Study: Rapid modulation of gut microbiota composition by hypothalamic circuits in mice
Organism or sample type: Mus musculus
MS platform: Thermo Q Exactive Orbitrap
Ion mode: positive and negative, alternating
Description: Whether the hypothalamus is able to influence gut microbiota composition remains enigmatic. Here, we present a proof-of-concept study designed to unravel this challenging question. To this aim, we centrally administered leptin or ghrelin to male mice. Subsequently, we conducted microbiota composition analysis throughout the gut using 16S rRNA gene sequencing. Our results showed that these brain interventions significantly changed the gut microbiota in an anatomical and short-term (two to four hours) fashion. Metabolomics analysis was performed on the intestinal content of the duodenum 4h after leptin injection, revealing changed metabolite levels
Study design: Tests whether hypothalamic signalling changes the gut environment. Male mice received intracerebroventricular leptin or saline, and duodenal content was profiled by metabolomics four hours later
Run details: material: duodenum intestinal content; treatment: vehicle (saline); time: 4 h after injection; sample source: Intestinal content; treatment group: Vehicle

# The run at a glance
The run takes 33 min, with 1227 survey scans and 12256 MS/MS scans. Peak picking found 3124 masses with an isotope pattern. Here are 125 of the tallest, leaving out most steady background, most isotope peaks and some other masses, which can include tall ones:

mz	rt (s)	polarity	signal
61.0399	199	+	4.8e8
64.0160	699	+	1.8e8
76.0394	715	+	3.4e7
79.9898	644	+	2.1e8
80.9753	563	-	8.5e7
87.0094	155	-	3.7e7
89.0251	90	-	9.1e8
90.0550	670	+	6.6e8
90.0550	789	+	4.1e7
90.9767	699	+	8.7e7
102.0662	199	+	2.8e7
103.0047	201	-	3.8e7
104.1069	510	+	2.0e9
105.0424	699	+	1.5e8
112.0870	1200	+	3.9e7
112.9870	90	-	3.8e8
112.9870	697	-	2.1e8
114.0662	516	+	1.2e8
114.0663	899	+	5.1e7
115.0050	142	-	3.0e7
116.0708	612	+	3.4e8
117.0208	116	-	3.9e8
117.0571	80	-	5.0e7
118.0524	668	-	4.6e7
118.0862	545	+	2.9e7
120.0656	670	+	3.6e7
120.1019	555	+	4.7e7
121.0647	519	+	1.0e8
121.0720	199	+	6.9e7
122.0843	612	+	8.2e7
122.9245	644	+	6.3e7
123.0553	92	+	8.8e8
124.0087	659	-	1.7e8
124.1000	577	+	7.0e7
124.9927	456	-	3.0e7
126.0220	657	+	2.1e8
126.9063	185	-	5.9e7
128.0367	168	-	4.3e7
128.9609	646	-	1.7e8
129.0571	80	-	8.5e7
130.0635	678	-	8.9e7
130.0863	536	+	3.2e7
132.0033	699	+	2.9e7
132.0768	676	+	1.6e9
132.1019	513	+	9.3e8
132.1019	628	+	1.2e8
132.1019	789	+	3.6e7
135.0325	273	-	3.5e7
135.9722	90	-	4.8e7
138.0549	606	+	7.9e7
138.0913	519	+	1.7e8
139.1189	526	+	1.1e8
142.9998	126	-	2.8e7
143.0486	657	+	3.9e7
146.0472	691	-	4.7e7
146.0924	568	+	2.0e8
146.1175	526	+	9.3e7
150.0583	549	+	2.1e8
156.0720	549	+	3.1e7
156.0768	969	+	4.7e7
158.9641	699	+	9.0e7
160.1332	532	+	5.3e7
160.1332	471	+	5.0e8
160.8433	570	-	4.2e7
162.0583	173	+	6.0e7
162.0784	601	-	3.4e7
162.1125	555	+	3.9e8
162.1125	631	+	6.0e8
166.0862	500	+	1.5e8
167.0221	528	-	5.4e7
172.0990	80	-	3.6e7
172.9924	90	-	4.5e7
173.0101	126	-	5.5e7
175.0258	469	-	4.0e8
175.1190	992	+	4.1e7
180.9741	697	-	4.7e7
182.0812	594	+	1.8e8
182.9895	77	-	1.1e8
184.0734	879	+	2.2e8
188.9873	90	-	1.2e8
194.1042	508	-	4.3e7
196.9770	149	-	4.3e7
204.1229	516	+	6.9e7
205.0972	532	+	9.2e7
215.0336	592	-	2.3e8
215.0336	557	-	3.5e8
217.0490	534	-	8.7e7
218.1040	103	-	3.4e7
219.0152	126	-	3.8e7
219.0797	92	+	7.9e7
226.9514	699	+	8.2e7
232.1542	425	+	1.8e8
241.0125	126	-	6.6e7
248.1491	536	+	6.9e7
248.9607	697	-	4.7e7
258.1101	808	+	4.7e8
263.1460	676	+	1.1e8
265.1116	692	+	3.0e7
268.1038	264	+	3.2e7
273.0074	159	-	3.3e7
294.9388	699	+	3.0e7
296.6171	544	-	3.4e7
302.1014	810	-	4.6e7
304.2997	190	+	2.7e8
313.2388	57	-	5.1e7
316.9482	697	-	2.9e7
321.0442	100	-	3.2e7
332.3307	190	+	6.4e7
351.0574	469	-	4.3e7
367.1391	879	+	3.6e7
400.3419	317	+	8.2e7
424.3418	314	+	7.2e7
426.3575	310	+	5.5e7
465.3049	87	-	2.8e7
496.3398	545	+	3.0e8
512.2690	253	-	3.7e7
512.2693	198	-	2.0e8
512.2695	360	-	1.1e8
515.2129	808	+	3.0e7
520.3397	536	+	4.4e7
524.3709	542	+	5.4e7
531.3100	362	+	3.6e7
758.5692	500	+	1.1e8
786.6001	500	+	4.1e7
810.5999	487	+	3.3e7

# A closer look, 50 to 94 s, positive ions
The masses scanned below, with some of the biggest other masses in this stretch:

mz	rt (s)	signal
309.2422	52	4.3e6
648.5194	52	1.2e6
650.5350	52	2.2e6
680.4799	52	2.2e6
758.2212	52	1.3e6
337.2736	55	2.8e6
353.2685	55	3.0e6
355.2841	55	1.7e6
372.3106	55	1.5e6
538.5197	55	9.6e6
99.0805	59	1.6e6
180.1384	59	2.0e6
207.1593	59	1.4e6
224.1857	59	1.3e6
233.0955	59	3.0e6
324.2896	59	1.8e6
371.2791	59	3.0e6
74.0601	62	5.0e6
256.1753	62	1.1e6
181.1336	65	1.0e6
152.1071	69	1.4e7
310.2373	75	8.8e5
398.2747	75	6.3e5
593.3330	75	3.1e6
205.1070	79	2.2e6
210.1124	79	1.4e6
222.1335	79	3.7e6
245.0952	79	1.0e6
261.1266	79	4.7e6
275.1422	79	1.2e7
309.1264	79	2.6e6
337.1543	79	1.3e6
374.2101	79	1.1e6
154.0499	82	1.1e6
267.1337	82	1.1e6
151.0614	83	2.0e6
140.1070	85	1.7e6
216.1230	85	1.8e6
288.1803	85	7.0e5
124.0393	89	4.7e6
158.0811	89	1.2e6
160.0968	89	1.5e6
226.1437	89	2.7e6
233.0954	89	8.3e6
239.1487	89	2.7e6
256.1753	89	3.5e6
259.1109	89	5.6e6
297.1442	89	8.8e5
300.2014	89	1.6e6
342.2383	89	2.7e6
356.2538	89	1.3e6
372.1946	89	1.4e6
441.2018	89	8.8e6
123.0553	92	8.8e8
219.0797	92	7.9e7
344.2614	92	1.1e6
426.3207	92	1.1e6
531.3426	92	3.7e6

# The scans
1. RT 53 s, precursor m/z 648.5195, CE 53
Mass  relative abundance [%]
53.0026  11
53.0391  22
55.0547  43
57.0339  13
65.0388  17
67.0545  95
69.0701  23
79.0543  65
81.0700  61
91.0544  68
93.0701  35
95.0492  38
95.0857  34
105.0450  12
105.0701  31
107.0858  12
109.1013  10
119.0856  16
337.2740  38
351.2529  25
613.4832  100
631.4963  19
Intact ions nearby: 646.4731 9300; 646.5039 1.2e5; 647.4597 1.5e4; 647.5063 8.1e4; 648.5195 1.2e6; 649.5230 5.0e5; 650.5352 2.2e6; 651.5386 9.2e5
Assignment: The ion is C39H70NO6+.
Fragment ions: m/z 613.4832 C39H65O5+ (H2O + NH3 lost) | m/z 351.2529 C21H35O4+ | m/z 337.2740 C21H37O3+ | m/z 119.0856 C9H11+ | m/z 109.1013 C8H13+ | m/z 107.0858 C8H11+ | m/z 105.0701 C8H9+ | m/z 95.0857 C7H11+ | m/z 95.0492 C6H7O+ | m/z 93.0701 C7H9+ | m/z 91.0544 C7H7+ | m/z 81.0700 C6H9+ | m/z 79.0543 C6H7+ | m/z 69.0701 C5H9+ | m/z 67.0545 C5H7+ | m/z 65.0388 C5H5+ | m/z 57.0339 C3H5O+ | m/z 55.0547 C4H7+ | m/z 53.0391 C4H5+ | m/z 53.0026 C3HO+

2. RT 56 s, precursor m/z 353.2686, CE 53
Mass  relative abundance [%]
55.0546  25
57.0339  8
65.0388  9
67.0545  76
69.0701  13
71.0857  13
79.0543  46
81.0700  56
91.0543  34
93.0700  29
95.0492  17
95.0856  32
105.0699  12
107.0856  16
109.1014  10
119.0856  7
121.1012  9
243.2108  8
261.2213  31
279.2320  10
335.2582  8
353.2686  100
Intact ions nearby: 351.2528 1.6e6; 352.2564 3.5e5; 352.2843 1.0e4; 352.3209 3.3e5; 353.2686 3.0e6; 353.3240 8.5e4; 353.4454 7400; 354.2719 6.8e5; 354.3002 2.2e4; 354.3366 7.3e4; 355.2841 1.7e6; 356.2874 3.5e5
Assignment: The ion is C21H37O4+.
Fragment ions: m/z 353.2686 C21H37O4+ precursor | m/z 335.2582 C21H35O3+ (H2O lost) | m/z 279.2320 C18H31O2+ (C3H6O2 lost) | m/z 261.2213 C18H29O+ (C3H8O3 lost) | m/z 243.2108 C18H27+ | m/z 121.1012 C9H13+ | m/z 119.0856 C9H11+ | m/z 109.1014 C8H13+ | m/z 107.0856 C8H11+ | m/z 105.0699 C8H9+ | m/z 95.0856 C7H11+ | m/z 95.0492 C6H7O+ | m/z 93.0700 C7H9+ | m/z 91.0543 C7H7+ | m/z 81.0700 C6H9+ | m/z 79.0543 C6H7+ | m/z 71.0857 C5H11+ | m/z 69.0701 C5H9+ | m/z 67.0545 C5H7+ | m/z 65.0388 C5H5+ | m/z 57.0339 C3H5O+ | m/z 55.0546 C4H7+

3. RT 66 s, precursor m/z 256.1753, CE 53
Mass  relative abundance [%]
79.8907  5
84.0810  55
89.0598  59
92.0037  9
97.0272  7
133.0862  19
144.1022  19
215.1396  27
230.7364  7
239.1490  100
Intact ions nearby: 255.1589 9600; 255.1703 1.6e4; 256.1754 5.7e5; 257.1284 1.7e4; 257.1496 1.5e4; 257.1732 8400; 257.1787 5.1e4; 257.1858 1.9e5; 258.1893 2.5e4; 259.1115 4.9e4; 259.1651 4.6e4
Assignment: The ion is C10H26NO6+.
Fragment ions: m/z 239.1490 C10H23O6+ (NH3 lost) | m/z 133.0862 C6H13O3+ | m/z 89.0598 C4H9O2+

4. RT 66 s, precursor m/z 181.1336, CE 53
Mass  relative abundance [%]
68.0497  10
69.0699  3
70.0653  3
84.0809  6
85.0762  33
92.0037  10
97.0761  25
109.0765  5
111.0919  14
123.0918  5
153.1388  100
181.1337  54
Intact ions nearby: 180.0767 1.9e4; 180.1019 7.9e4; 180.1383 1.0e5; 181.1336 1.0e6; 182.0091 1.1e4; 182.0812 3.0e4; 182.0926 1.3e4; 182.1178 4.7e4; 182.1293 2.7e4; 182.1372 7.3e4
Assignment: The ion is C10H17N2O+.
Fragment ions: m/z 181.1337 C10H17N2O+ precursor | m/z 153.1388 C9H17N2+ (CO lost) | m/z 123.0918 C7H11N2+ (C3H6O lost) | m/z 111.0919 C6H11N2+ (C4H6O lost) | m/z 109.0765 C6H9N2+ (C4H8O lost) | m/z 97.0761 C5H9N2+ (C5H8O lost) | m/z 85.0762 C4H9N2+ (C6H8O lost) | m/z 84.0809 C5H10N+ (C5H7NO lost) | m/z 68.0497 C4H6N+
Candidates for C10H18N2O2 [M+H-H2O]+, with the chance of each: 2-(3-cyanopropylamino)-4-methylpentanoic acid, CC(C)CC(NCCCC#N)C(=O)O, p=0.28 | not listed, p=0.72

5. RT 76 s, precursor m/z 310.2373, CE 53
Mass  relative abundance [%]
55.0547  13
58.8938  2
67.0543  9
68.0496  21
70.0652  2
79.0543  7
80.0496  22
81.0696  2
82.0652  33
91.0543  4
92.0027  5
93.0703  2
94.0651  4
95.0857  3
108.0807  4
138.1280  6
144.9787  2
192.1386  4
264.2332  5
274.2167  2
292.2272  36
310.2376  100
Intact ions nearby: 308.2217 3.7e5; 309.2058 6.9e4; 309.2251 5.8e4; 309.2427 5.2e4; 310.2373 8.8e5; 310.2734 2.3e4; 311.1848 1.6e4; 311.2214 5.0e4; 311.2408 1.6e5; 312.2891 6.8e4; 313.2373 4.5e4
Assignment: The ion is C18H32NO3+.
Fragment ions: m/z 310.2376 C18H32NO3+ precursor | m/z 292.2272 C18H30NO2+ (H2O lost) | m/z 274.2167 C18H28NO+ (2 H2O lost) | m/z 264.2332 C17H30NO+ (CH2O2 lost) | m/z 192.1386 C12H18NO+ | m/z 138.1280 C9H16N+ | m/z 108.0807 C7H10N+ | m/z 95.0857 C7H11+ | m/z 94.0651 C6H8N+ | m/z 93.0703 C7H9+ | m/z 91.0543 C7H7+ | m/z 82.0652 C5H8N+ | m/z 81.0696 C6H9+ | m/z 80.0496 C5H6N+ | m/z 79.0543 C6H7+ | m/z 70.0652 C4H8N+ | m/z 68.0496 C4H6N+ | m/z 67.0543 C5H7+ | m/z 55.0547 C4H7+

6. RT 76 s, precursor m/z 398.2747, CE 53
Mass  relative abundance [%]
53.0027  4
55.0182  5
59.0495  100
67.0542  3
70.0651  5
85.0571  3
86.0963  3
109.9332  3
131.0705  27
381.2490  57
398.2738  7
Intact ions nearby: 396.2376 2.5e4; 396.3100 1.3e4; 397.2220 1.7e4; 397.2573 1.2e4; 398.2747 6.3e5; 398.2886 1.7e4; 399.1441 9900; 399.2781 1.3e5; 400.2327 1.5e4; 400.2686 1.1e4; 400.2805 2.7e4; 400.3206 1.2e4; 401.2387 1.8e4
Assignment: C18H40NO8+; most likely C18H36O8 as [M+NH4]+. No structure assigned.
Fragment ions: m/z 398.2738 C18H40NO8+ precursor | m/z 381.2490 C18H37O8+ (NH3 lost) | m/z 131.0705 C6H11O3+ | m/z 59.0495 C3H7O+ | m/z 55.0182 C3H3O+ | m/z 53.0027 C3HO+

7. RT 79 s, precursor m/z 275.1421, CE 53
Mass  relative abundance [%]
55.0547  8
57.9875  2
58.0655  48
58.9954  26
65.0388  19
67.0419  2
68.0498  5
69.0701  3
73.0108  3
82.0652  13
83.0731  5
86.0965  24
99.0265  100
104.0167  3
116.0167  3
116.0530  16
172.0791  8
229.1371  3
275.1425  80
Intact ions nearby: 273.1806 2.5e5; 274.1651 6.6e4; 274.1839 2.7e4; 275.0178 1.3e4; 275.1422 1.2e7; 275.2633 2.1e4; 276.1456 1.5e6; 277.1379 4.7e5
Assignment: C12H23N2O3S+; most likely C12H22N2O3S as [M+H]+. No structure assigned. Class: Carboxylic acids and derivatives.
Fragment ions: m/z 275.1425 C12H23N2O3S+ precursor | m/z 172.0791 C8H14NOS+ | m/z 116.0530 C5H10NS+ | m/z 99.0265 C5H7S+ | m/z 86.0965 C5H12N+ | m/z 82.0652 C5H8N+ | m/z 68.0498 C4H6N+ | m/z 65.0388 C5H5+ | m/z 58.9954 C2H3S+ | m/z 58.0655 C3H8N+ | m/z 55.0547 C4H7+
Candidates for C12H22N2O3S [M+H]+, with the chance of each: CCC(C)C(NC(=O)C1CSC(C)(C)N1)C(=O)O (in silico), p=0.12 | CC(C)CC(NC(=O)C1CSC(C)(C)N1)C(=O)O (in silico), p=0.06 | not listed, p=0.82

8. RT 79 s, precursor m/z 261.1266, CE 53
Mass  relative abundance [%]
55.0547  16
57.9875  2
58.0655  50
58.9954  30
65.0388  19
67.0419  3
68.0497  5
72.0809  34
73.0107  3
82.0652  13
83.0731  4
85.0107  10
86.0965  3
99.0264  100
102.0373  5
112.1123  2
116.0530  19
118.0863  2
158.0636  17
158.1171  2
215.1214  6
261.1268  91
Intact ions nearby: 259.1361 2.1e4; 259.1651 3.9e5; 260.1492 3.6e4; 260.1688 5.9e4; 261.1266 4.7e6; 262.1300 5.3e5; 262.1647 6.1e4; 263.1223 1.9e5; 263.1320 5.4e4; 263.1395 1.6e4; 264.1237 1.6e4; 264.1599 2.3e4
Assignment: C11H21N2O3S+; most likely C11H20N2O3S as [M+H]+. No structure assigned.
Fragment ions: m/z 261.1268 C11H21N2O3S+ precursor | m/z 215.1214 C10H19N2OS+ (CH2O2 lost) | m/z 158.0636 C7H12NOS+ | m/z 116.0530 C5H10NS+ | m/z 102.0373 C4H8NS+ | m/z 99.0264 C5H7S+ | m/z 85.0107 C4H5S+ | m/z 82.0652 C5H8N+ | m/z 72.0809 C4H10N+ | m/z 68.0497 C4H6N+ | m/z 65.0388 C5H5+ | m/z 58.9954 C2H3S+ | m/z 58.0655 C3H8N+ | m/z 55.0547 C4H7+
Candidates for C11H20N2O3S [M+H]+, with the chance of each: CC(C)C(NC(=O)C1CSC(C)(C)N1)C(=O)O (in silico), p=0.19 | not listed, p=0.81

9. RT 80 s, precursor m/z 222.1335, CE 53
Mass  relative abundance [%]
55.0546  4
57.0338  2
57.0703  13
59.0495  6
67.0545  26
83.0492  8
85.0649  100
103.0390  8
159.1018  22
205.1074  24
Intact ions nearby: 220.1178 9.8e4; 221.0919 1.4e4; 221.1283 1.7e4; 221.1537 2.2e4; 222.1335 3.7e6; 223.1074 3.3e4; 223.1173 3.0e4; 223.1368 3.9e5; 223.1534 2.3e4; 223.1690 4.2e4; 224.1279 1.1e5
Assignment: The ion is C9H20NO5+.
Fragment ions: m/z 205.1074 C9H17O5+ (NH3 lost) | m/z 159.1018 C8H15O3+ (CH5NO2 lost) | m/z 103.0390 C4H7O3+ | m/z 85.0649 C5H9O+ | m/z 83.0492 C5H7O+ | m/z 67.0545 C5H7+ | m/z 59.0495 C3H7O+ | m/z 57.0703 C4H9+ | m/z 55.0546 C4H7+

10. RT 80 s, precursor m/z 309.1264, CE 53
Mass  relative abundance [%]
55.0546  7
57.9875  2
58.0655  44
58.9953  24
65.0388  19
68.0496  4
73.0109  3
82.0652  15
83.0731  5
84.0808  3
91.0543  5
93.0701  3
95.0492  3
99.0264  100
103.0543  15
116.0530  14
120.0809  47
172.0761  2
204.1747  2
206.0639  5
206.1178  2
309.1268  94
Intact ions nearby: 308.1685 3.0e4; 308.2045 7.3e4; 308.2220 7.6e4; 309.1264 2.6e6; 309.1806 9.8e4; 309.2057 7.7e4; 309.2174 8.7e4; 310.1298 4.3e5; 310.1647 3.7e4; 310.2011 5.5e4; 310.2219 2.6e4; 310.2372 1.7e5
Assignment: C15H21N2O3S+; most likely C15H20N2O3S as [M+H]+. No structure assigned.
Fragment ions: m/z 309.1268 C15H21N2O3S+ precursor | m/z 206.0639 C11H12NOS+ | m/z 120.0809 C8H10N+ | m/z 116.0530 C5H10NS+ | m/z 103.0543 C8H7+ | m/z 99.0264 C5H7S+ | m/z 91.0543 C7H7+ | m/z 82.0652 C5H8N+ | m/z 68.0496 C4H6N+ | m/z 65.0388 C5H5+ | m/z 58.9953 C2H3S+ | m/z 58.0655 C3H8N+ | m/z 55.0546 C4H7+
Candidates for C15H20N2O3S [M+H]+, with the chance of each: CC1(C)NC(C(=O)NC(Cc2ccccc2)C(=O)O)CS1 (in silico), p=0.20 | not listed, p=0.80

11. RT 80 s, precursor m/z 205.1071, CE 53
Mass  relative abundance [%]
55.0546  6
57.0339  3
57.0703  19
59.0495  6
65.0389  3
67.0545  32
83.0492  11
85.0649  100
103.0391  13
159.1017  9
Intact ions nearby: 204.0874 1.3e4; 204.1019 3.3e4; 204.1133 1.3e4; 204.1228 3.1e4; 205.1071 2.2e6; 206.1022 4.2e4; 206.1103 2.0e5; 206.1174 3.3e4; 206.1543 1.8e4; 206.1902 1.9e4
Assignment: Appears at about the same time as scan 9, which has this ion among its fragments, so it may be a piece broken off in the ion source. Without that clue: The ion is C9H17O5+.
Fragment ions: m/z 159.1017 C8H15O3+ (CH2O2 lost) | m/z 103.0391 C4H7O3+ | m/z 85.0649 C5H9O+ | m/z 83.0492 C5H7O+ | m/z 67.0545 C5H7+ | m/z 59.0495 C3H7O+ | m/z 57.0703 C4H9+ | m/z 55.0546 C4H7+

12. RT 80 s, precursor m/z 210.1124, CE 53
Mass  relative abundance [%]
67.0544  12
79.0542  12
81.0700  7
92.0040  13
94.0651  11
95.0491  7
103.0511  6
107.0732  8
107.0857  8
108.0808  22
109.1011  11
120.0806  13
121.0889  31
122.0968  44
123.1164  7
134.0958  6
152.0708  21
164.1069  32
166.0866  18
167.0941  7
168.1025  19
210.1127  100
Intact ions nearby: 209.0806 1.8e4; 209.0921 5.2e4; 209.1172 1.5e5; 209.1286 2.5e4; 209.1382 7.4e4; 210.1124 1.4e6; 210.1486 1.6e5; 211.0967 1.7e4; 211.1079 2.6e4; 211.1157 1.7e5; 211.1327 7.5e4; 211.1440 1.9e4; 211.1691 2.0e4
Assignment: C11H16NO3+; most likely C11H15NO3 as [M+H]+. No structure assigned.
Fragment ions: m/z 210.1127 C11H16NO3+ precursor | m/z 168.1025 C9H14NO2+ (C2H2O lost) | m/z 167.0941 C9H13NO2+• | m/z 166.0866 C9H12NO2+ (C2H4O lost) | m/z 164.1069 C10H14NO+ (CH2O2 lost) | m/z 152.0708 C8H10NO2+ (C3H6O lost) | m/z 134.0958 C9H12N+ (C2H4O3 lost) | m/z 123.1164 C9H15+ (C2HNO3 lost) | m/z 122.0968 C8H12N+ (C3H4O3 lost) | m/z 121.0889 C8H11N+• | m/z 120.0806 C8H10N+ (C3H6O3 lost) | m/z 109.1011 C8H13+ | m/z 108.0808 C7H10N+ | m/z 107.0857 C8H11+ | m/z 107.0732 C7H9N+• | m/z 95.0491 C6H7O+ | m/z 94.0651 C6H8N+ | m/z 81.0700 C6H9+ | m/z 79.0542 C6H7+ | m/z 67.0544 C5H7+

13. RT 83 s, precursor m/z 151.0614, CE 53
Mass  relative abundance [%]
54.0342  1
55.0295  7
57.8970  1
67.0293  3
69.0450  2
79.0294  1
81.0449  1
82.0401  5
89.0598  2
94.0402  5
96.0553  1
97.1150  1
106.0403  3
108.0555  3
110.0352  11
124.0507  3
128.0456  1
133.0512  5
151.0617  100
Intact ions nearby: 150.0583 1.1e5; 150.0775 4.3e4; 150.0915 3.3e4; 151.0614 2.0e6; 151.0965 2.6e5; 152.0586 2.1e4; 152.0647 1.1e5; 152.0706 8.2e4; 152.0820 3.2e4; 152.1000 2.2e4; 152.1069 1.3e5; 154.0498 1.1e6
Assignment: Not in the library, but it fragments like Hypoxanthine (O=c1[nH]cnc2[nH]cnc12) offset by +14.0157 = +CH2. Formula C6H6N4O, [M+H]+. The link is tentative.
Fragment ions: m/z 151.0617 C6H7N4O+ precursor | m/z 133.0512 C6H5N4+ (H2O lost) | m/z 124.0507 C5H6N3O+ (HCN lost) | m/z 110.0352 C4H4N3O+ (C2H3N lost) | m/z 108.0555 C5H6N3+ (HNCO lost) | m/z 106.0403 C5H4N3+ (CH3NO lost) | m/z 96.0553 C4H6N3+ (C2HNO lost) | m/z 94.0402 C4H4N3+ (C2H3NO lost) | m/z 82.0401 C3H4N3+ (C3H3NO lost) | m/z 81.0449 C4H5N2+ (C2H2N2O lost) | m/z 79.0294 C4H3N2+ (C2H4N2O lost) | m/z 69.0450 C3H5N2+ (C3H2N2O lost) | m/z 67.0293 C3H3N2+ (C3H4N2O lost) | m/z 55.0295 C2H3N2+ (C4H4N2O lost) | m/z 54.0342 C3H4N+ (C3H3N3O lost)

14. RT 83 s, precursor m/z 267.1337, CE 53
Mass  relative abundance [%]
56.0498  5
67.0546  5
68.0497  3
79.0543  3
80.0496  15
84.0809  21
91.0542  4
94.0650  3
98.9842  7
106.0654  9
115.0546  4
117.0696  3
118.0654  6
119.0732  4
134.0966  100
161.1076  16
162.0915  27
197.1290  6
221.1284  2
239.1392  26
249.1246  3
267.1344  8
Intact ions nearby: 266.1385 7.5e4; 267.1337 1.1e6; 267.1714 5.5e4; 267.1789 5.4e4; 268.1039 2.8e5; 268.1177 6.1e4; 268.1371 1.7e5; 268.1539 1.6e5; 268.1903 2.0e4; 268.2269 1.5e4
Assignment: Best ion formula, uncertain: C13H19N2O4+.
Fragment ions: m/z 267.1344 C13H19N2O4+ precursor | m/z 239.1392 C12H19N2O3+ (CO lost) | m/z 197.1290 C10H17N2O2+ (C3H2O2 lost) | m/z 162.0915 C10H12NO+ | m/z 161.1076 C10H13N2+ | m/z 134.0966 C9H12N+ | m/z 118.0654 C8H8N+ | m/z 106.0654 C7H8N+ | m/z 91.0542 C7H7+ | m/z 84.0809 C5H10N+ | m/z 80.0496 C5H6N+ | m/z 67.0546 C5H7+ | m/z 56.0498 C3H6N+
Candidates for C13H18N2O4 [M+H]+, with the chance of each: CC(=O)NC(CCCCn1cccc1C=O)C(=O)O (in silico), p=0.20 | not listed, p=0.80

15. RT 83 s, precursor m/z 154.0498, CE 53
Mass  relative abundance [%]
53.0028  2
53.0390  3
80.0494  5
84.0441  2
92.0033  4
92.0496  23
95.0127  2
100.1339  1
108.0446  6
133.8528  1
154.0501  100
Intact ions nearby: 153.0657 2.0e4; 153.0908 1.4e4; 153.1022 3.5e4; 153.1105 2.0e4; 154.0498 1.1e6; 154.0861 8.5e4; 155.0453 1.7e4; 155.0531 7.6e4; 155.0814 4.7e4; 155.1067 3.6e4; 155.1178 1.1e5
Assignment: C7H8NO3+; most likely C7H7NO3 as [M+H]+. No structure assigned.
Fragment ions: m/z 154.0501 C7H8NO3+ precursor | m/z 108.0446 C6H6NO+ (CH2O2 lost) | m/z 95.0127 C5H3O2+ (C2H5NO lost) | m/z 92.0496 C6H6N+ (CH2O3 lost) | m/z 84.0441 C4H6NO+ (C3H2O2 lost) | m/z 80.0494 C5H6N+ (C2H2O3 lost) | m/z 53.0390 C4H5+ | m/z 53.0028 C3HO+
Candidates for C7H7NO3 [M+H]+, with the chance of each: 4-Hydroxy-6-methylnicotinic acid, Cc1cc(=O)c(C(=O)O)c[nH]1, p=0.06 | 1-methyl-4-oxopyridine-3-carboxylic acid, Cn1ccc(=O)c(C(=O)O)c1, p=0.05 | not listed, p=0.89

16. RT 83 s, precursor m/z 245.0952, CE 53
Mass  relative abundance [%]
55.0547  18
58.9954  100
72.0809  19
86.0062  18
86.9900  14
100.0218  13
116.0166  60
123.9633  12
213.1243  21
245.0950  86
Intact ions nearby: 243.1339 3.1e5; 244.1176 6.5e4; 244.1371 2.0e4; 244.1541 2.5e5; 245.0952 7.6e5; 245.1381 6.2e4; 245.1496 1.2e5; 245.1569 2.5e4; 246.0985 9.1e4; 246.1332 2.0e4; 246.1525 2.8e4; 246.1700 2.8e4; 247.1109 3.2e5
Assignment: The ion is C10H17N2O3S+. Another ion of the same compound would help confirm this.
Fragment ions: m/z 245.0950 C10H17N2O3S+ precursor | m/z 213.1243 C10H17N2O3+ (S lost) | m/z 116.0166 C4H6NOS+ | m/z 100.0218 C4H6NS+ | m/z 86.9900 C3H3OS+ | m/z 86.0062 C3H4NS+ | m/z 72.0809 C4H10N+ | m/z 58.9954 C2H3S+ | m/z 55.0547 C4H7+

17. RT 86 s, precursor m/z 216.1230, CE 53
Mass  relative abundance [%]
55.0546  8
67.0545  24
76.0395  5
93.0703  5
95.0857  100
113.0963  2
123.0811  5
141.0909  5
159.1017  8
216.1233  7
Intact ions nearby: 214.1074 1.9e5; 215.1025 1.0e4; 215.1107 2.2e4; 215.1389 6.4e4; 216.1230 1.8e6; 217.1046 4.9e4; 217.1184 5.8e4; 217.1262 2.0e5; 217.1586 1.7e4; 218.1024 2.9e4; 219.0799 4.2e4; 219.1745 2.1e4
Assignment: The ion is C10H18NO4+.
Fragment ions: m/z 216.1233 C10H18NO4+ precursor | m/z 159.1017 C8H15O3+ (C2H3NO lost) | m/z 141.0909 C8H13O2+ (C2H5NO2 lost) | m/z 123.0811 C8H11O+ (C2H7NO3 lost) | m/z 95.0857 C7H11+ | m/z 93.0703 C7H9+ | m/z 76.0395 C2H6NO2+ | m/z 67.0545 C5H7+ | m/z 55.0546 C4H7+

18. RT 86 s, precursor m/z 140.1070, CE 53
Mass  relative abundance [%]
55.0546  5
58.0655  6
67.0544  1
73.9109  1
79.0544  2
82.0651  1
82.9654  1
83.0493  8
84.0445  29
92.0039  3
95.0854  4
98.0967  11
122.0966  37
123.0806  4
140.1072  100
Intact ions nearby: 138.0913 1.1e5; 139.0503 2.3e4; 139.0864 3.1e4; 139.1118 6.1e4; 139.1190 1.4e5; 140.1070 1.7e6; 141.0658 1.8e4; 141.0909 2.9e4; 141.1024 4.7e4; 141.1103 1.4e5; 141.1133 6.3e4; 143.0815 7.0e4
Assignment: The ion is C8H14NO+.
Fragment ions: m/z 140.1072 C8H14NO+ precursor | m/z 123.0806 C8H11O+ (NH3 lost) | m/z 122.0966 C8H12N+ (H2O lost) | m/z 98.0967 C6H12N+ (C2H2O lost) | m/z 95.0854 C7H11+ (CH3NO lost) | m/z 84.0445 C4H6NO+ (C4H8 lost) | m/z 83.0493 C5H7O+ (C3H7N lost) | m/z 79.0544 C6H7+ (C2H7NO lost) | m/z 58.0655 C3H8N+ (C5H6O lost) | m/z 55.0546 C4H7+ (C4H7NO lost)

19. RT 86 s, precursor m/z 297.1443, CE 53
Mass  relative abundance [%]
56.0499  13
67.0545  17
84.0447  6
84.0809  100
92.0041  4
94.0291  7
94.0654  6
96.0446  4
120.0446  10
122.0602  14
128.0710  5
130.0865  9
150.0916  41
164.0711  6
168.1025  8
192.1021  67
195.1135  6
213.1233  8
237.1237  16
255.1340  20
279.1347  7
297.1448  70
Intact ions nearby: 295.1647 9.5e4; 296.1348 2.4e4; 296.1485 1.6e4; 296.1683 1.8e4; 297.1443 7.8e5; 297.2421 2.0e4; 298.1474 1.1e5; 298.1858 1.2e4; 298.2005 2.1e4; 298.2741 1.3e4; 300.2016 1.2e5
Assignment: C14H21N2O5+; most likely C14H20N2O5 as [M+H]+. No structure assigned.
Fragment ions: m/z 297.1448 C14H21N2O5+ precursor | m/z 279.1347 C14H19N2O4+ (H2O lost) | m/z 255.1340 C12H19N2O4+ (C2H2O lost) | m/z 237.1237 C12H17N2O3+ (C2H4O2 lost) | m/z 213.1233 C10H17N2O3+ (C4H4O2 lost) | m/z 195.1135 C10H15N2O2+ | m/z 192.1021 C11H14NO2+ | m/z 168.1025 C9H14NO2+ | m/z 164.0711 C9H10NO2+ | m/z 150.0916 C9H12NO+ | m/z 130.0865 C6H12NO2+ | m/z 128.0710 C6H10NO2+ | m/z 122.0602 C7H8NO+ | m/z 120.0446 C7H6NO+ | m/z 96.0446 C5H6NO+ | m/z 94.0654 C6H8N+ | m/z 94.0291 C5H4NO+ | m/z 84.0809 C5H10N+ | m/z 84.0447 C4H6NO+ | m/z 67.0545 C5H7+ | m/z 56.0499 C3H6N+

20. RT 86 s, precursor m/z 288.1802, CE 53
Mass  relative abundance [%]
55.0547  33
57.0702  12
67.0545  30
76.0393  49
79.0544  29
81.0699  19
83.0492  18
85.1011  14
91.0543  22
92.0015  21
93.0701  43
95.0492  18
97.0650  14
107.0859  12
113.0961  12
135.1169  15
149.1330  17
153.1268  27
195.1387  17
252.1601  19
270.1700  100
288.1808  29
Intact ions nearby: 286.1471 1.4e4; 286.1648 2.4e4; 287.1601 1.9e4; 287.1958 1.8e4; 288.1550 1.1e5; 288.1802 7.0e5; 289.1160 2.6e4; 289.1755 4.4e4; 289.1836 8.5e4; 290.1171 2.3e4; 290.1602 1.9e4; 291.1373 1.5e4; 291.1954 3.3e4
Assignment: C14H26NO5+; most likely C14H25NO5 as [M+H]+. No structure assigned. Class: Carboxylic acids and derivatives.
Fragment ions: m/z 288.1808 C14H26NO5+ precursor | m/z 270.1700 C14H24NO4+ (H2O lost) | m/z 252.1601 C14H22NO3+ (2 H2O lost) | m/z 195.1387 C12H19O2+ (C2H7NO3 lost) | m/z 153.1268 C10H17O+ | m/z 149.1330 C11H17+ | m/z 135.1169 C10H15+ | m/z 113.0961 C7H13O+ | m/z 107.0859 C8H11+ | m/z 97.0650 C6H9O+ | m/z 95.0492 C6H7O+ | m/z 93.0701 C7H9+ | m/z 91.0543 C7H7+ | m/z 85.1011 C6H13+ | m/z 83.0492 C5H7O+ | m/z 81.0699 C6H9+ | m/z 79.0544 C6H7+ | m/z 76.0393 C2H6NO2+ | m/z 67.0545 C5H7+ | m/z 57.0702 C4H9+ | m/z 55.0547 C4H7+

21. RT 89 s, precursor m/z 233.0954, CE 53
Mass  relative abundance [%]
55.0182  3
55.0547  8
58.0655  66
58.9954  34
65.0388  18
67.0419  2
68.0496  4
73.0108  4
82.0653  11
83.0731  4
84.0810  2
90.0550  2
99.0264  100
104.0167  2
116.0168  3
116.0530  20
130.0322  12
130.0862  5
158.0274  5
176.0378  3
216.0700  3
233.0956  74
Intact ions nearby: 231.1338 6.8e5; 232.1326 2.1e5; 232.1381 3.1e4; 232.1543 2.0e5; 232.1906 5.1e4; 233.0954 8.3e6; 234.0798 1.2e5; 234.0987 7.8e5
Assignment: C9H17N2O3S+; most likely C9H16N2O3S as [M+H]+. No structure assigned. Class: Carboxylic acids and derivatives.
Fragment ions: m/z 233.0956 C9H17N2O3S+ precursor | m/z 158.0274 C6H8NO2S+ (C3H9NO lost) | m/z 130.0862 C6H12NO2+ | m/z 130.0322 C5H8NOS+ | m/z 116.0530 C5H10NS+ | m/z 99.0264 C5H7S+ | m/z 82.0653 C5H8N+ | m/z 68.0496 C4H6N+ | m/z 65.0388 C5H5+ | m/z 58.9954 C2H3S+ | m/z 58.0655 C3H8N+ | m/z 55.0547 C4H7+
Candidates for C9H16N2O3S [M+H]+, with the chance of each: COC(=O)CNC(=O)C1CSC(C)(C)N1, p=0.17 | CC(NC(=O)C1CSC(C)(C)N1)C(=O)O (in silico), p=0.13 | not listed, p=0.70

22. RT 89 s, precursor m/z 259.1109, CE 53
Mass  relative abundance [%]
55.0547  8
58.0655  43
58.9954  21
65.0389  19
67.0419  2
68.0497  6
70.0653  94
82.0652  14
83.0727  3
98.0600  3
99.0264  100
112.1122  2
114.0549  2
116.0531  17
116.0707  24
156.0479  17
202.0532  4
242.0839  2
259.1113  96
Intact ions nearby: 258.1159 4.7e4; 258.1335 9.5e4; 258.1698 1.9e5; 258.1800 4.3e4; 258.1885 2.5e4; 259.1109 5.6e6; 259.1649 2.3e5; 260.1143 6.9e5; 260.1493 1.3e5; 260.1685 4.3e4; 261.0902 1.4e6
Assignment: C11H19N2O3S+; most likely C11H18N2O3S as [M+H]+. No structure assigned.
Fragment ions: m/z 259.1113 C11H19N2O3S+ precursor | m/z 156.0479 C7H10NOS+ | m/z 116.0707 C5H10NO2+ | m/z 116.0531 C5H10NS+ | m/z 99.0264 C5H7S+ | m/z 82.0652 C5H8N+ | m/z 70.0653 C4H8N+ | m/z 68.0497 C4H6N+ | m/z 65.0389 C5H5+ | m/z 58.9954 C2H3S+ | m/z 58.0655 C3H8N+ | m/z 55.0547 C4H7+
Candidates for C11H18N2O3S [M+H]+, with the chance of each: CC1(C)NC(C(=O)N2CCCC2C(=O)O)CS1 (in silico), p=0.19 | not listed, p=0.81

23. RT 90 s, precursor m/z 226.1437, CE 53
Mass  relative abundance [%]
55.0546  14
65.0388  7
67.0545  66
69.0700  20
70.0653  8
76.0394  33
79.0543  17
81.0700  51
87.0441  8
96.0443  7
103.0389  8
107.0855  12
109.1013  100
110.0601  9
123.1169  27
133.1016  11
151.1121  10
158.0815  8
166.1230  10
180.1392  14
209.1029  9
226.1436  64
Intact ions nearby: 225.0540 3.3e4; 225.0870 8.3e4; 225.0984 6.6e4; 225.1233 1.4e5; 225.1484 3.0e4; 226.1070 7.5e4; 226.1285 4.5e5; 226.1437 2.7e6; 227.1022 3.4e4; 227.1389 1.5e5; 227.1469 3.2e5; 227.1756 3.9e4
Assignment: The ion is C12H20NO3+.
Fragment ions: m/z 226.1436 C12H20NO3+ precursor | m/z 180.1392 C11H18NO+ (CH2O2 lost) | m/z 166.1230 C10H16NO+ (C2H4O2 lost) | m/z 158.0815 C7H12NO3+ (C5H8 lost) | m/z 151.1121 C10H15O+ (C2H5NO2 lost) | m/z 133.1016 C10H13+ (C2H7NO3 lost) | m/z 123.1169 C9H15+ | m/z 110.0601 C6H8NO+ | m/z 109.1013 C8H13+ | m/z 107.0855 C8H11+ | m/z 103.0389 C4H7O3+ | m/z 96.0443 C5H6NO+ | m/z 87.0441 C4H7O2+ | m/z 81.0700 C6H9+ | m/z 79.0543 C6H7+ | m/z 76.0394 C2H6NO2+ | m/z 70.0653 C4H8N+ | m/z 69.0700 C5H9+ | m/z 67.0545 C5H7+ | m/z 65.0388 C5H5+ | m/z 55.0546 C4H7+

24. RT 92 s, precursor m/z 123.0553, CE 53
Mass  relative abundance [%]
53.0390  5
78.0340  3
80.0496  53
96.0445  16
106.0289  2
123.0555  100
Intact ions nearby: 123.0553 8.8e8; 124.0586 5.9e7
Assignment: Neutral formula C6H6N2O ([M+H]+); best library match Nicotinamide, SMILES NC(=O)c1cccnc1.
Fragment ions: m/z 123.0555 C6H7N2O+ precursor | m/z 106.0289 C6H4NO+ (NH3 lost) | m/z 96.0445 C5H6NO+ (HCN lost) | m/z 80.0496 C5H6N+ (HNCO lost) | m/z 78.0340 C5H4N+ (CH3NO lost) | m/z 53.0390 C4H5+ (C2H2N2O lost)

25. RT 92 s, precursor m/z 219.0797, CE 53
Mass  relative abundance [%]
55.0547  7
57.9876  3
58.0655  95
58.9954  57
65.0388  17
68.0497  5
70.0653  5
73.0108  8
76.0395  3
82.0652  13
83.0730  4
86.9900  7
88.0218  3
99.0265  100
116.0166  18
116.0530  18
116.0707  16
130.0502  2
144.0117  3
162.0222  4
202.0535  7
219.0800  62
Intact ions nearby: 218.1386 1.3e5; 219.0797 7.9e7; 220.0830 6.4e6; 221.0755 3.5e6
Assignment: The ion is C8H15N2O3S+. Class: Carboxylic acids and derivatives.
Fragment ions: m/z 219.0800 C8H15N2O3S+ precursor | m/z 202.0535 C8H12NO3S+ (NH3 lost) | m/z 116.0707 C5H10NO2+ | m/z 116.0530 C5H10NS+ | m/z 116.0166 C4H6NOS+ | m/z 99.0265 C5H7S+ | m/z 86.9900 C3H3OS+ | m/z 82.0652 C5H8N+ | m/z 73.0108 C3H5S+ | m/z 70.0653 C4H8N+ | m/z 68.0497 C4H6N+ | m/z 65.0388 C5H5+ | m/z 58.9954 C2H3S+ | m/z 58.0655 C3H8N+ | m/z 55.0547 C4H7+

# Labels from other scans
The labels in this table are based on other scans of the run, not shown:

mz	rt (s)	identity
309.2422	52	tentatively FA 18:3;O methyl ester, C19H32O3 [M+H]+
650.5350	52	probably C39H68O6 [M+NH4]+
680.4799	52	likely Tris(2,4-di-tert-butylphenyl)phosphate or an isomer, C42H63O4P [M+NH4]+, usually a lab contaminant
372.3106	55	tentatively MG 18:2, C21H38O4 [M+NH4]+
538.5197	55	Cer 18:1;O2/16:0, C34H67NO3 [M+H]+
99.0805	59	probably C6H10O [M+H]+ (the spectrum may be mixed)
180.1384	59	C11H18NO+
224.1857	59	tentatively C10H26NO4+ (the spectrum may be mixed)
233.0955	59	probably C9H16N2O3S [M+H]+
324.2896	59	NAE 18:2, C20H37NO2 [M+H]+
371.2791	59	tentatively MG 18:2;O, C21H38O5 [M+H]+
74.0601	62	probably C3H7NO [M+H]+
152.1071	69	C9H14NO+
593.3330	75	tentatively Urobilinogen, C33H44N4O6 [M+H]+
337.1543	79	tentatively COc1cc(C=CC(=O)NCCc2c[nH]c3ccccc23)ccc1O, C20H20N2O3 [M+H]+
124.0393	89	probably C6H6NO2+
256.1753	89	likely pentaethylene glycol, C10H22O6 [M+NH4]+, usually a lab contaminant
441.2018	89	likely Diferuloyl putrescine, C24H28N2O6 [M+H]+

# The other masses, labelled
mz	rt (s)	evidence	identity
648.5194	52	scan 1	C39H70NO6+
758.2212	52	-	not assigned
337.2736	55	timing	probably [M+H-H2O]+ of the molecule that gives 372.3106 (tentatively MG 18:2)
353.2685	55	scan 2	C21H37O4+
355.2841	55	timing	probably [M+H]+ of the molecule that gives 372.3106 (tentatively MG 18:2)
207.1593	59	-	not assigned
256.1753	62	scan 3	C10H26NO6+
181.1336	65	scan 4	C10H17N2O+
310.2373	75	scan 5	C18H32NO3+
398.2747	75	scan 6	probably C18H36O8 [M+NH4]+
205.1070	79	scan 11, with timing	C9H17O5+, probably an in-source fragment of the molecule that gives 222.1335 (C9H20NO5+)
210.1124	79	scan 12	probably C11H15NO3 [M+H]+
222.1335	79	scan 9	C9H20NO5+
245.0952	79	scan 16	probably C10H17N2O3S+
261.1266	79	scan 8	probably C11H20N2O3S [M+H]+
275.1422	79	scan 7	probably C12H22N2O3S [M+H]+
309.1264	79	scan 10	probably C15H20N2O3S [M+H]+
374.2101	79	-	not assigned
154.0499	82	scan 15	probably C7H7NO3 [M+H]+
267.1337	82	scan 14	tentatively C13H19N2O4+
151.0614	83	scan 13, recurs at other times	probably C6H6N4O [M+H]+ (perhaps background, or a peak's tail)
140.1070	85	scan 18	C8H14NO+
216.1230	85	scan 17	C10H18NO4+
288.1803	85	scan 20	probably C14H25NO5 [M+H]+
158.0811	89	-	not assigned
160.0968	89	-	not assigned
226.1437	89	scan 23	C12H20NO3+
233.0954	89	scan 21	probably C9H16N2O3S [M+H]+
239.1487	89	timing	probably [M+H]+ of the molecule that gives 256.1753 (likely pentaethylene glycol), usually a lab contaminant
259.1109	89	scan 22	probably C11H18N2O3S [M+H]+
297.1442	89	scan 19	probably C14H20N2O5 [M+H]+
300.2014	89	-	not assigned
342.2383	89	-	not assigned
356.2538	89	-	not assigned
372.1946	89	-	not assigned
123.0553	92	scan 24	putatively Nicotinamide, C6H6N2O [M+H]+
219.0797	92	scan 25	C8H15N2O3S+
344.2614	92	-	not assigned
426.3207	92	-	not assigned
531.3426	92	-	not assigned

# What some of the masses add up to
- At 55 s, 3 masses probably come from one molecule, tentatively MG 18:2 (C21H38O4): 372.3106 [M+NH4]+, 355.2841 [M+H]+ and 337.2736 [M+H-H2O]+.
- At 89 s, 2 masses probably come from one molecule, likely pentaethylene glycol (C10H22O6), usually a lab contaminant: 256.1753 [M+NH4]+ and 239.1487 [M+H]+.